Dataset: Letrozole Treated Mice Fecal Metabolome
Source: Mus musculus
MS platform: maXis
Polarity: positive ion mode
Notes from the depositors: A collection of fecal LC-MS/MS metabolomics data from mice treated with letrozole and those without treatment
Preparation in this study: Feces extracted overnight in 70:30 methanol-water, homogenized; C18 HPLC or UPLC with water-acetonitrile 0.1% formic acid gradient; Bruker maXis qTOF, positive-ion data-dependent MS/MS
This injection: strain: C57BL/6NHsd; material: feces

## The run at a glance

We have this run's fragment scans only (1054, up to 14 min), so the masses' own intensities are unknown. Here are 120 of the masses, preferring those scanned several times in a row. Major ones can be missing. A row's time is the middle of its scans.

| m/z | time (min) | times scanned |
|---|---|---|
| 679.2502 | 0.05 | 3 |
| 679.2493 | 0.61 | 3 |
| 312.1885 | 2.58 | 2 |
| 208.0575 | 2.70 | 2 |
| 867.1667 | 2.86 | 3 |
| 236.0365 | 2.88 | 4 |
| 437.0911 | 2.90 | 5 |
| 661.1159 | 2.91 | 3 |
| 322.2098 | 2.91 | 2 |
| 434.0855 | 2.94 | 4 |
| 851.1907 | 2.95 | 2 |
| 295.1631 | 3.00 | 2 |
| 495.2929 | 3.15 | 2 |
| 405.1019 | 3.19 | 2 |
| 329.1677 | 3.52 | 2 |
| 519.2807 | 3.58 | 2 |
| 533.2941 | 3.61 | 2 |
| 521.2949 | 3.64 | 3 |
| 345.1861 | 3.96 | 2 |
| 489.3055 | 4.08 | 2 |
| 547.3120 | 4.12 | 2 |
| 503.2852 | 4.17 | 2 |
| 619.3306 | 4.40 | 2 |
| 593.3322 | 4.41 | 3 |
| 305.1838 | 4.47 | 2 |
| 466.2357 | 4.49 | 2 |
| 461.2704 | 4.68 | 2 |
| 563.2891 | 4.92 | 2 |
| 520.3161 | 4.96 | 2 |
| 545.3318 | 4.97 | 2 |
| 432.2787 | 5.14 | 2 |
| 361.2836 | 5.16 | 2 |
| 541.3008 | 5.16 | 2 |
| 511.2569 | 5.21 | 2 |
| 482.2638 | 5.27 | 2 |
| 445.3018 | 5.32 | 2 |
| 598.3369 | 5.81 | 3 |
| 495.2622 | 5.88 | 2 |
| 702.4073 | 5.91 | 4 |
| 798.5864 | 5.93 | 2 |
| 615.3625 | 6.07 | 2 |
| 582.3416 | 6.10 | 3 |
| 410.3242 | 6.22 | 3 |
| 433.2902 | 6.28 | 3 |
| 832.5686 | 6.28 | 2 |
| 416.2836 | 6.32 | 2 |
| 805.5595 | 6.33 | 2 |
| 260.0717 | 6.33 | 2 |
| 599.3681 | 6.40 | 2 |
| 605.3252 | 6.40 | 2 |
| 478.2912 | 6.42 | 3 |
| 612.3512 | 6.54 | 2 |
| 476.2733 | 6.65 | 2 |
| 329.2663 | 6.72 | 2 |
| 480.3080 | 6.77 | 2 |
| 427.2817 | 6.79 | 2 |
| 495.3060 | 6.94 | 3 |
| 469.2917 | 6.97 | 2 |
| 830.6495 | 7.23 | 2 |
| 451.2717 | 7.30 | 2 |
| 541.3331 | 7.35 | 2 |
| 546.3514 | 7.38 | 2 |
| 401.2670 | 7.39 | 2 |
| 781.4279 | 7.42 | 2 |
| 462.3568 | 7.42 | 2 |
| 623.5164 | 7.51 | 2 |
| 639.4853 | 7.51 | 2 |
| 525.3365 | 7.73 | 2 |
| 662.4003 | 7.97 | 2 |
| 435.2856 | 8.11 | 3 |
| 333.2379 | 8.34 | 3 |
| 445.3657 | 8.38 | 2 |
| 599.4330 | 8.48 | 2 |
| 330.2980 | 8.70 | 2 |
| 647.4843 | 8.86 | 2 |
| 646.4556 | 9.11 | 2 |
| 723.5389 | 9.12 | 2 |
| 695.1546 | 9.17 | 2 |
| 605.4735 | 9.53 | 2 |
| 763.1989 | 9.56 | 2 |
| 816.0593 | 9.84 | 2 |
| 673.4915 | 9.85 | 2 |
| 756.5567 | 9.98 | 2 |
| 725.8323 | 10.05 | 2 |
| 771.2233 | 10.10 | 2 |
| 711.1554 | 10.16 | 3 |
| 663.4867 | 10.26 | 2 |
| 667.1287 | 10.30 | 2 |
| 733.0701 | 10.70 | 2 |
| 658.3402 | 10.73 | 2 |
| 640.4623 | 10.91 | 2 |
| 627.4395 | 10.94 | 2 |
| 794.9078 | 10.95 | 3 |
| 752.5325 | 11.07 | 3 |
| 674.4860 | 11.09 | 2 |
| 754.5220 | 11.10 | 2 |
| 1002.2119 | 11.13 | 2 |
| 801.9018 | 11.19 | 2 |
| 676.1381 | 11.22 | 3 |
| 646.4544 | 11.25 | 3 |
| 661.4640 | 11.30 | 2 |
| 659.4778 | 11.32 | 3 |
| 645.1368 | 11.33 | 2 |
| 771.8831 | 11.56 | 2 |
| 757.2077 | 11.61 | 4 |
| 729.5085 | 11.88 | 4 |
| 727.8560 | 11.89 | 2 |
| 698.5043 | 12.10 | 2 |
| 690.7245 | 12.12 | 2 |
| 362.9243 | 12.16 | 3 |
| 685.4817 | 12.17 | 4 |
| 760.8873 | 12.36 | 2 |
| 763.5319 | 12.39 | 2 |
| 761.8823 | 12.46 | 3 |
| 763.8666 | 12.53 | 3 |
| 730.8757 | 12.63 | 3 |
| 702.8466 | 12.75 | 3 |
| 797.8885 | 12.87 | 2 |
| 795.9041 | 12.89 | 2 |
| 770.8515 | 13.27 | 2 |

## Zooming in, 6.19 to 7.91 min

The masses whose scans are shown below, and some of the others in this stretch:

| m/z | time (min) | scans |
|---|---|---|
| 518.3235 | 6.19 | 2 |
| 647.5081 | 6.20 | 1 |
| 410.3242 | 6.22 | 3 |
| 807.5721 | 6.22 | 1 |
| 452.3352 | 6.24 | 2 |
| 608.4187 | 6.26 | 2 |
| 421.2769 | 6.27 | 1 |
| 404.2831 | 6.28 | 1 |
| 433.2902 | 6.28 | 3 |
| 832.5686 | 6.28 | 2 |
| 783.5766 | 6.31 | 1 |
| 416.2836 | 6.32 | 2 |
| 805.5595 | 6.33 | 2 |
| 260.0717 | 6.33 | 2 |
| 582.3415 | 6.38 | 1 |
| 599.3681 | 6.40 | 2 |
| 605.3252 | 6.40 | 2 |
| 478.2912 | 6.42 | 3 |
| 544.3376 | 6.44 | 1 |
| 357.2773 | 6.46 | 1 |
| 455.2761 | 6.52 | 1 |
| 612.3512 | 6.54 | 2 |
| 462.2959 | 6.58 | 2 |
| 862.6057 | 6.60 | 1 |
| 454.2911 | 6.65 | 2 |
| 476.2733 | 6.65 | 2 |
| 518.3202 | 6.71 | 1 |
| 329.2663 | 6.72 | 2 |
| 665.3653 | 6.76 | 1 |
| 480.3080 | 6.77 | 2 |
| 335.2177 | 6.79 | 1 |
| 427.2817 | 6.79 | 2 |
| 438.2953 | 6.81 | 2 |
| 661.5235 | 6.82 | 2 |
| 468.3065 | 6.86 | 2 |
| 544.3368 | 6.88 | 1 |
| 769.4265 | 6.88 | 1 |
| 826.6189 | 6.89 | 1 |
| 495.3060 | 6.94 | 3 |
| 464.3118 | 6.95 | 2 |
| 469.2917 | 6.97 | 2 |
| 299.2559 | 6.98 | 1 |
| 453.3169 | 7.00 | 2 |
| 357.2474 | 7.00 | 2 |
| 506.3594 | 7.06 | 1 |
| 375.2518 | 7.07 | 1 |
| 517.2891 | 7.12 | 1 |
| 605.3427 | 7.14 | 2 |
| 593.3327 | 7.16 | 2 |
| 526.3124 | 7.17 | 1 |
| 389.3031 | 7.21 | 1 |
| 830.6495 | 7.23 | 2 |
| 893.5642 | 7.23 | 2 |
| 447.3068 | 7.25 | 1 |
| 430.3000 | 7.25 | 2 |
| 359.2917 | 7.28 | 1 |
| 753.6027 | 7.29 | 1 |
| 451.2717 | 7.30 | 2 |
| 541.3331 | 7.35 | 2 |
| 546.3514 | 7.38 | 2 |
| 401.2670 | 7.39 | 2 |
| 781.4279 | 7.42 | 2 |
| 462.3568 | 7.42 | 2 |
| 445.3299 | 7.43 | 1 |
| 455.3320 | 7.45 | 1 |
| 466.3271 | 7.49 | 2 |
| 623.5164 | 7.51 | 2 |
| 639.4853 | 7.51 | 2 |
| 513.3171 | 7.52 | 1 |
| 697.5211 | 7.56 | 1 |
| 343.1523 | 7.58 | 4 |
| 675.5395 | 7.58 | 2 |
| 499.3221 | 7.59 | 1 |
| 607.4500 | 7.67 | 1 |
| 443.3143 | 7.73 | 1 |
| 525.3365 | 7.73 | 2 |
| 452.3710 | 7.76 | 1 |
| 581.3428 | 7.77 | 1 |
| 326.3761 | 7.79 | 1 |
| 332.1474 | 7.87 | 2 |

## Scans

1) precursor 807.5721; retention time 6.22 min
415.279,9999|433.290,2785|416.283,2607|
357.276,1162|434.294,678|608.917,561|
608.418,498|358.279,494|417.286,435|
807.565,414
Composition C48H80NaO8+; not identified further. Class: Steroids and steroid derivatives.
Annotated peaks:
m/z 357.276 C24H37O2+
m/z 807.565 C48H80NaO8+ (precursor)

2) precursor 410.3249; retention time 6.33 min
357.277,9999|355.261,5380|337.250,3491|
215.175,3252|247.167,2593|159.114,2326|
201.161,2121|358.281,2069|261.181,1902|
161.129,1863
[M+NH4]+ of C24H40O4; probably Deoxycholic acid, CC(CCC(=O)O)C1CCC2C3CCC4CC(O)CCC4(C)C3CC(O)C12C or a near isomer. Some main peaks are unassigned, so the spectrum may be mixed.

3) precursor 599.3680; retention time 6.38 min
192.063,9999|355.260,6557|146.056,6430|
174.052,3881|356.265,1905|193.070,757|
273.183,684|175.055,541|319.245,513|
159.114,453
Ion C34H51N2O7+, likely [M+NH4]+ of C34H47NO7; structure open. Class: Steroids and steroid derivatives.
Annotated peaks:
m/z 159.114 C12H15+
m/z 174.052 C10H8NO2+
m/z 192.063 C10H10NO3+
m/z 273.183 C18H25O2+
m/z 319.245 C17H35O5+
m/z 355.260 C24H35O2+
Chance of each structure for C34H47NO7 [M+NH4]+:
0.15 CC(CCC(=O)O)C1CCC2C3C(O)CC4CC(OC(=O)CC5C(=O)Nc6ccccc65)CCC4(C)C3CC(O)C12C (in silico)
0.85 not listed

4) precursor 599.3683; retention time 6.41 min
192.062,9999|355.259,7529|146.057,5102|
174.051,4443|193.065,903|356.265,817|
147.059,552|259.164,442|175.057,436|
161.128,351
Ion C34H51N2O7+, likely [M+NH4]+ of C34H47NO7; structure open. Class: Steroids and steroid derivatives.
Annotated peaks:
m/z 192.062 C10H10NO3+
m/z 259.164 C12H23N2O4+
m/z 355.259 C24H35O2+
Chance of each structure for C34H47NO7 [M+NH4]+:
0.15 CC(CCC(=O)O)C1CCC2C3C(O)CC4CC(OC(=O)CC5C(=O)Nc6ccccc65)CCC4(C)C3CC(O)C12C (in silico)
0.85 not listed

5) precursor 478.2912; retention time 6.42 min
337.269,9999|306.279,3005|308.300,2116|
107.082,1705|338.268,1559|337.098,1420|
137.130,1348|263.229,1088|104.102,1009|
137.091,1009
[M+H]+ of LPE 18:2, C23H44NO7P (rule-based lipid annotation).
Annotated peaks:
m/z 137.130 C10H17+
m/z 337.269 C21H37O3+

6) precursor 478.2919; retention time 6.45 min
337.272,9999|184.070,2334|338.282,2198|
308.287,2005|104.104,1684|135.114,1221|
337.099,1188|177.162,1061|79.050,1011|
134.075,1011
Composition C23H45NO7P+; not identified further. Class: Glycerophospholipids.
Annotated peaks:
m/z 177.162 C13H21+
m/z 337.272 C21H37O3+

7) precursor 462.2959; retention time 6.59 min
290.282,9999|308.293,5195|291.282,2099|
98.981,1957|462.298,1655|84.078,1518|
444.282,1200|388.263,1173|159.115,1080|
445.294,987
Composition C23H45NO6P+; not identified further. Class: Glycerophospholipids.
Annotated peaks:
m/z 159.115 C12H15+
m/z 290.282 C20H36N+
m/z 308.293 C20H38NO+
m/z 444.282 C23H43NO5P+
m/z 462.298 C23H45NO6P+ (precursor)

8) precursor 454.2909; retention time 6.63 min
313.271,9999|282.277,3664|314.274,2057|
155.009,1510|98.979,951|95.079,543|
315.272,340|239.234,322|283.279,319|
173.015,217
Level 3: LPE 16:0 | C21H44NO7P | [M+H]+.
Annotated peaks:
m/z 155.009 C3H8O5P+
m/z 282.277 C18H36NO+
m/z 313.271 C19H37O3+

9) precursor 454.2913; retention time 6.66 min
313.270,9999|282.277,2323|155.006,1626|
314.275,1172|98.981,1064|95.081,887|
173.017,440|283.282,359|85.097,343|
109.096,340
[M+H]+ of LPE 16:0, C21H44NO7P (rule-based lipid annotation).
Annotated peaks:
m/z 282.277 C18H36NO+
m/z 313.270 C19H37O3+

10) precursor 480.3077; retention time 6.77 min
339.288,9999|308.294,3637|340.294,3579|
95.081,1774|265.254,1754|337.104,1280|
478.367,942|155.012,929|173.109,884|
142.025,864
LPE 18:1, C23H46NO7P, [M+H]+; lysophosphatidylethanolamine by its class-specific fragments. Double-bond position and branching are not determined.
Annotated peaks:
m/z 142.025 C2H9NO4P+
m/z 339.288 C21H39O3+

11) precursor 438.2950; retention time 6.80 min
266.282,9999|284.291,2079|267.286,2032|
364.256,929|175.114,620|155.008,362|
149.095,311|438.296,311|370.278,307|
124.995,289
Ion C21H45NO6P+, likely [M+H]+ of C21H44NO6P; structure open. Class: Glycerophospholipids.
Annotated peaks:
m/z 266.282 C18H36N+
m/z 284.291 C18H38NO+
m/z 364.256 C18H39NO4P+
m/z 438.296 C21H45NO6P+ (precursor)

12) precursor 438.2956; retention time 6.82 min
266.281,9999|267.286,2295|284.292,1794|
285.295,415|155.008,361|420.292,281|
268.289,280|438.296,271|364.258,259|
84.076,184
Ion C21H45NO6P+, likely [M+H]+ of C21H44NO6P; structure open. Class: Glycerophospholipids.
Annotated peaks:
m/z 266.281 C18H36N+
m/z 284.292 C18H38NO+
m/z 438.296 C21H45NO6P+ (precursor)

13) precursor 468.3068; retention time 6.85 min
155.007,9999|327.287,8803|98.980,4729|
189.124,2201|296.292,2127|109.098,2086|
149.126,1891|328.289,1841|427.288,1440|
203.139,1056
LPE 17:0, C22H46NO7P, [M+H]+; lysophosphatidylethanolamine by its class-specific fragments.
Annotated peaks:
m/z 189.124 C13H17O+
m/z 296.292 C19H38NO+
m/z 327.287 C20H39O3+

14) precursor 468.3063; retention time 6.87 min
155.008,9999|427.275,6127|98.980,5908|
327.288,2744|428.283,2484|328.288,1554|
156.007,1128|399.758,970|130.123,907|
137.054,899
Best ion formula, uncertain: C22H47NO7P+. Class: Glycerophospholipids.
Annotated peaks:
m/z 155.008 C3H8O5P+
m/z 427.275 C20H44O7P+

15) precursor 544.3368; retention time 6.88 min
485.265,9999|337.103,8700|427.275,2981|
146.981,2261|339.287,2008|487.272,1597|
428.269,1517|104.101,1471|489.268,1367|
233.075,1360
Best ion formula, uncertain: C26H52NNaO7P+. A better scan would help confirm this.

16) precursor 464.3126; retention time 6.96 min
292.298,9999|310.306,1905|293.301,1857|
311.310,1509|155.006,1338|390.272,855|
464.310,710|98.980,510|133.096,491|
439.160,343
Ion C23H47NO6P+, likely [M+H]+ of C23H46NO6P; structure open. Class: Glycerophospholipids.
Annotated peaks:
m/z 292.298 C20H38N+
m/z 310.306 C20H40NO+
m/z 390.272 C20H41NO4P+
m/z 464.310 C23H47NO6P+ (precursor)
Chance of each structure for C23H46NO6P [M+H]+:
0.14 CCCCCC=CCC=CCCCCCCCCNCCOP(=O)(O)OCC(O)CO (in silico)
0.86 not listed

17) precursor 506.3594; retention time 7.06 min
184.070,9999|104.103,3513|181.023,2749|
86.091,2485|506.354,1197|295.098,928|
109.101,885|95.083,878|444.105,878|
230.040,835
Composition C26H53NO6P+; not identified further. Class: Glycerophospholipids.
Annotated peaks:
m/z 95.083 C7H11+
m/z 109.101 C8H13+
m/z 184.070 C5H15NO4P+
m/z 506.354 C26H53NO6P+ (precursor)

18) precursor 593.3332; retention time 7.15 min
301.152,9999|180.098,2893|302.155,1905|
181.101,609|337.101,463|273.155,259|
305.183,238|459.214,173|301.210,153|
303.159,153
Ion C33H45N4O6+, likely [M+H]+ of C33H44N4O6; structure open. Class: Tetrapyrroles and derivatives.
Annotated peaks:
m/z 301.152 C17H21N2O3+
Chance of each structure for C33H44N4O6 [M+H]+:
0.45 Urobilinogen, CCC1=C(C)C(Cc2[nH]c(Cc3[nH]c(CC4NC(=O)C(C)=C4CC)c(C)c3CCC(=O)O)c(CCC(=O)O)c2C)NC1=O
0.55 not listed

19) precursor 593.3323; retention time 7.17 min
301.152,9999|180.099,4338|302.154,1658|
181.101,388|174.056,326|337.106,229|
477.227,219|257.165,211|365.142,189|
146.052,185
Composition C33H45N4O6+; not identified further. Class: Tetrapyrroles and derivatives.
Annotated peaks:
m/z 301.152 C17H21N2O3+

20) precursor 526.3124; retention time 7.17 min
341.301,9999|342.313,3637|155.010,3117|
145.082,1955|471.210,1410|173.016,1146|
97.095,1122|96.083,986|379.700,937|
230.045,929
Best ion formula, uncertain: C24H49NO9P+. Class: Glycerophospholipids.
Annotated peaks:
m/z 155.010 C3H8O5P+
m/z 341.301 C21H41O3+

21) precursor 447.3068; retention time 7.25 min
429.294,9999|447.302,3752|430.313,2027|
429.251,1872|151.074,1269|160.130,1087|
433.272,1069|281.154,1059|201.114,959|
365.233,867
Precursor loses H2O to 429.294.

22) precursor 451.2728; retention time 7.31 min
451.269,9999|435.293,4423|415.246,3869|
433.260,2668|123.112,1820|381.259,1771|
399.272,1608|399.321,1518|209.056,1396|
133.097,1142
Precursor loses H2O to 433.260.

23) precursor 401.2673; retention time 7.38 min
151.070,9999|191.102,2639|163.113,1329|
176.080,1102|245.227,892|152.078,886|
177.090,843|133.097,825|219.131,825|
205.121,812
Best ion formula, uncertain: C25H37O4+. A better scan would help confirm this. Some main peaks are unassigned, so the spectrum may be mixed.

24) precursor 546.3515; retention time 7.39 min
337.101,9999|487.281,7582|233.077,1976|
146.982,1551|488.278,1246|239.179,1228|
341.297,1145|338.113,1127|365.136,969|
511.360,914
Best ion formula, uncertain: C26H54NNaO7P+.

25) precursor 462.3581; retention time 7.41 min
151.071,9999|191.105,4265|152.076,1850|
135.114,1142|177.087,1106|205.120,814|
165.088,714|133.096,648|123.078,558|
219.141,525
Composition C28H48NO4+; not identified further. A better scan would help confirm this. Some main peaks are unassigned, so the spectrum may be mixed.

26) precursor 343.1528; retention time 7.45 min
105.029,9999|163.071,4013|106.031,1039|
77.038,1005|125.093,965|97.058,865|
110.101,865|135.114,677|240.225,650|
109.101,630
Composition C20H23O5+; not identified further. Some main peaks are unassigned, so the spectrum may be mixed.

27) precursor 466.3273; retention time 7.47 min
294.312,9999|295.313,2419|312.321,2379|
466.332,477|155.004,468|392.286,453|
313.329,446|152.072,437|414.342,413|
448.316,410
Ion C23H49NO6P+, likely [M+H]+ of C23H48NO6P; structure open. Class: Glycerophospholipids.
Annotated peaks:
m/z 294.312 C20H40N+
m/z 312.321 C20H42NO+
m/z 392.286 C20H43NO4P+
m/z 448.316 C23H47NO5P+
Chance of each structure for C23H48NO6P [M+H]+:
0.09 CCCCCCCCC=CCCCCCCCCNCCOP(=O)(O)OCC(O)CO (in silico)
0.91 not listed

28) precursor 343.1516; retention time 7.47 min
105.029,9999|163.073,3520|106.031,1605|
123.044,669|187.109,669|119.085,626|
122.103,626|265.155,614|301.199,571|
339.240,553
Composition C20H23O5+; not identified further. Some main peaks are unassigned, so the spectrum may be mixed.

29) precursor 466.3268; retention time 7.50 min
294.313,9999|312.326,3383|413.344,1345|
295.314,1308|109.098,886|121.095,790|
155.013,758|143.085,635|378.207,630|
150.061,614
Likely the lipid LPE O-18:1 (C23H48NO6P, [M+H]+).
Annotated peaks:
m/z 143.085 C11H11+
m/z 294.313 C20H40N+

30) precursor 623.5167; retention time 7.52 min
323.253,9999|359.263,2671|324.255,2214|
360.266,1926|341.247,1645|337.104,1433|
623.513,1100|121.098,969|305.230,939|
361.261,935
Composition C36H72NaO6+; not identified further. A better scan would help confirm this.
Annotated peaks:
m/z 305.230 C16H33O5+
m/z 623.513 C36H72NaO6+ (precursor)

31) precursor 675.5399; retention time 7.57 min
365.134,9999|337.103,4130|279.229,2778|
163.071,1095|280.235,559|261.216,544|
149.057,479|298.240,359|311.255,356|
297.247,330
Candidate ion formulas, none certain: C37H76N2O6P+, score 0.30.

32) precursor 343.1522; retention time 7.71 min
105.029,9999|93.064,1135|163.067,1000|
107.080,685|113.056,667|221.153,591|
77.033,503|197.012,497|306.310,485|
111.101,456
Best ion formula, uncertain: C20H23O5+. Some main peaks are unassigned, so the spectrum may be mixed.

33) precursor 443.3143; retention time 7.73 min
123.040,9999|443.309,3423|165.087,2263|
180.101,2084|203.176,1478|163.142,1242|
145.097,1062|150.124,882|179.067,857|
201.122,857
Best ion formula, uncertain: C28H43O4+. A better scan would help confirm this. Some main peaks are unassigned, so the spectrum may be mixed.

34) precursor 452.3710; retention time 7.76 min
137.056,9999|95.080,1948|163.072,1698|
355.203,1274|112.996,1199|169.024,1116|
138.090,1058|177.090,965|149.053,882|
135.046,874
Best ion formula, uncertain: C27H50NO4+. Some main peaks are unassigned, so the spectrum may be mixed.

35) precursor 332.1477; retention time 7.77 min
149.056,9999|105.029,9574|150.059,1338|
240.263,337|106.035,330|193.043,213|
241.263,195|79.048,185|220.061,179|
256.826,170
Composition C18H22NO5+; not identified further. This ion alone may not settle the call. Some main peaks are unassigned, so the spectrum may be mixed.

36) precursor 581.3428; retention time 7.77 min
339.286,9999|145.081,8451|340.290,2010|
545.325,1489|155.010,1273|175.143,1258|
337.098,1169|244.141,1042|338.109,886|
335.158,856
Best ion formula, uncertain: C28H54O10P+.

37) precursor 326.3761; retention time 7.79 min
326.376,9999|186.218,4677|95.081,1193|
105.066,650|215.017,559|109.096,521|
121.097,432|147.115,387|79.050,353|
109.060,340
Best ion formula, uncertain: C22H48N+.

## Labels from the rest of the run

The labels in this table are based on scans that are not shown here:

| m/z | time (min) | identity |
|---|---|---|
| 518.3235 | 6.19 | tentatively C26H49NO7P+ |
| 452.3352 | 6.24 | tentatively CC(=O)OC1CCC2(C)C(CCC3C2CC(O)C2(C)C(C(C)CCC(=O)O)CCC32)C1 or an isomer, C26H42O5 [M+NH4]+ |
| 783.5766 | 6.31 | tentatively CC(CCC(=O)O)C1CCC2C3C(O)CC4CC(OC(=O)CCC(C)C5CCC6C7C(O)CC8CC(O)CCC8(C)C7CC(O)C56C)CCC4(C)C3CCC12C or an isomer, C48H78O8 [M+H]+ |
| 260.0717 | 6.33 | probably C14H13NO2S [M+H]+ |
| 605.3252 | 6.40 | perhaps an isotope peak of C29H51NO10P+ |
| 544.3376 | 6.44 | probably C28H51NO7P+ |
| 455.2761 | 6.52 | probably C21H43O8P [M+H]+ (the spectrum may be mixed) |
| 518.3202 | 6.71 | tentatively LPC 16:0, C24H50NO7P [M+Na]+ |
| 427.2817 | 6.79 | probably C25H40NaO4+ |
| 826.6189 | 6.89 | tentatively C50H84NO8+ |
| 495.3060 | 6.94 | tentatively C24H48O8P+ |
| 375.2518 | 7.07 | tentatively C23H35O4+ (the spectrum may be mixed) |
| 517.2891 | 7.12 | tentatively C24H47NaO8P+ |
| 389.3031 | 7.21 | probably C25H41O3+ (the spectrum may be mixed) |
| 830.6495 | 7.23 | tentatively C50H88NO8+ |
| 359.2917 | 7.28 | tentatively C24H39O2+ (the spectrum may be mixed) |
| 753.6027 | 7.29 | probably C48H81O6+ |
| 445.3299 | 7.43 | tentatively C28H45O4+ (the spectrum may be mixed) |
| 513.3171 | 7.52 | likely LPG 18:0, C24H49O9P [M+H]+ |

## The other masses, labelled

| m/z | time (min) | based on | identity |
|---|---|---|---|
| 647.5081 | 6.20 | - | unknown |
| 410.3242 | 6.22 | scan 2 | likely Deoxycholic acid or an isomer, C24H40O4 [M+NH4]+ (the spectrum may be mixed) |
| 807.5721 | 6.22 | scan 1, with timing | probably [2M+Na]+ of the molecule that gives 410.3242 (likely Deoxycholic acid or an isomer) |
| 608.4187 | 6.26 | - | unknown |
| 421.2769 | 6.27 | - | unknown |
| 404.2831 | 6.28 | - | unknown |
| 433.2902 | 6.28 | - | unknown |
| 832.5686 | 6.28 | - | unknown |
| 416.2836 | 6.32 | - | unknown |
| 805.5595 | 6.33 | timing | probably [M+Na]+ of the molecule that gives 783.5766 (C48H78O8) |
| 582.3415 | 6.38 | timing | probably [M+H]+ of the molecule that gives 599.3681 (C34H47NO7) |
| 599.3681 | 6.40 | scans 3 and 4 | probably C34H47NO7 [M+NH4]+ |
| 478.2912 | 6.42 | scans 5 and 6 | LPE 18:2, C23H44NO7P [M+H]+ |
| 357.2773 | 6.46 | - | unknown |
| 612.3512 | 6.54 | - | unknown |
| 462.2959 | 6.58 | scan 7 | C23H45NO6P+ |
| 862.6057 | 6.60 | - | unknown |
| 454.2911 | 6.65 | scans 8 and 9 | LPE 16:0, C21H44NO7P [M+H]+ |
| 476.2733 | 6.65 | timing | probably [M+Na]+ of the molecule that gives 454.2911 (LPE 16:0) |
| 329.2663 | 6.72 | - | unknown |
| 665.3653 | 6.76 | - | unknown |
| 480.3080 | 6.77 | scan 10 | LPE 18:1, C23H46NO7P [M+H]+ |
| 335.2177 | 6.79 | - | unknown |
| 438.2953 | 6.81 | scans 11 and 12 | probably C21H44NO6P [M+H]+ |
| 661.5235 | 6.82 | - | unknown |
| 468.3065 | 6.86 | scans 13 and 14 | LPE 17:0, C22H46NO7P [M+H]+ |
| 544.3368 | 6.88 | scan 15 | tentatively C26H52NNaO7P+ |
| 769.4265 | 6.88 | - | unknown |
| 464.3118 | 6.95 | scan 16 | probably C23H46NO6P [M+H]+ |
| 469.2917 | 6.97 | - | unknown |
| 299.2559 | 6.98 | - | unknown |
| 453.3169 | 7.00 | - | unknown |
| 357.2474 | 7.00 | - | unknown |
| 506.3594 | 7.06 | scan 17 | C26H53NO6P+ |
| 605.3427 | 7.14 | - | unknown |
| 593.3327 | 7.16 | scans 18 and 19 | probably C33H44N4O6 [M+H]+ |
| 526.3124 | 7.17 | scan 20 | tentatively C24H49NO9P+ |
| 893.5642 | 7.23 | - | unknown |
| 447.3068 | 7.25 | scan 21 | unknown |
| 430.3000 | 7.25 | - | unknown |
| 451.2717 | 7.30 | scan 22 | unknown |
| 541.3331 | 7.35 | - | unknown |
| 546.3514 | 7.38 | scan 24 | tentatively C26H54NNaO7P+ |
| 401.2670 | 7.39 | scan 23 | tentatively C25H37O4+ (the spectrum may be mixed) |
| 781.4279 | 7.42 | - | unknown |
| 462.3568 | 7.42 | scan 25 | probably C28H48NO4+ (the spectrum may be mixed) |
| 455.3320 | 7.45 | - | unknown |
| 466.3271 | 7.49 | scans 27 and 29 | likely LPE O-18:1, C23H48NO6P [M+H]+ |
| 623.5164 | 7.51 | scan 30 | probably C36H72NaO6+ |
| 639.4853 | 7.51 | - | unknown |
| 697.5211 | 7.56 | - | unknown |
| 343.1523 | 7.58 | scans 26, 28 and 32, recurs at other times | probably C20H23O5+ (the spectrum may be mixed) (perhaps background, or a peak's tail) |
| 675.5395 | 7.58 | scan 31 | unknown |
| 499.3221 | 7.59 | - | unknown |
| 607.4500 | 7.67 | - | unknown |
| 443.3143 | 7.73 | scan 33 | tentatively C28H43O4+ (the spectrum may be mixed) |
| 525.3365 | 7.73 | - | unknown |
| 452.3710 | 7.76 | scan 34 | tentatively C27H50NO4+ (the spectrum may be mixed) |
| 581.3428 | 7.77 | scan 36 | tentatively C28H54O10P+ |
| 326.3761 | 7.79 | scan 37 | tentatively C22H48N+ |
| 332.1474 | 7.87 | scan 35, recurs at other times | probably C18H22NO5+ (the spectrum may be mixed) (perhaps background, or a peak's tail) |

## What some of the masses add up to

- At 6.22 min, 2 masses probably come from one molecule, likely Deoxycholic acid or an isomer (C24H40O4): 410.3242 [M+NH4]+ and 807.5721 [2M+Na]+.
- At 6.31 min, 2 masses probably come from one molecule, tentatively CC(CCC(=O)O)C1CCC2C3C(O)CC4CC(OC(=O)CCC(C)C5CCC6C7C(O)CC8CC(O)CCC8(C)C7CC(O)C56C)CCC4(C)C3CCC12C or an isomer (C48H78O8): 783.5766 [M+H]+ and 805.5595 [M+Na]+.
- At 6.40 min, 2 masses probably come from one molecule, C34H47NO7: 599.3681 [M+NH4]+ and 582.3415 [M+H]+.
- At 6.65 min, 2 masses probably come from one molecule, LPE 16:0 (C21H44NO7P): 454.2911 [M+H]+ and 476.2733 [M+Na]+.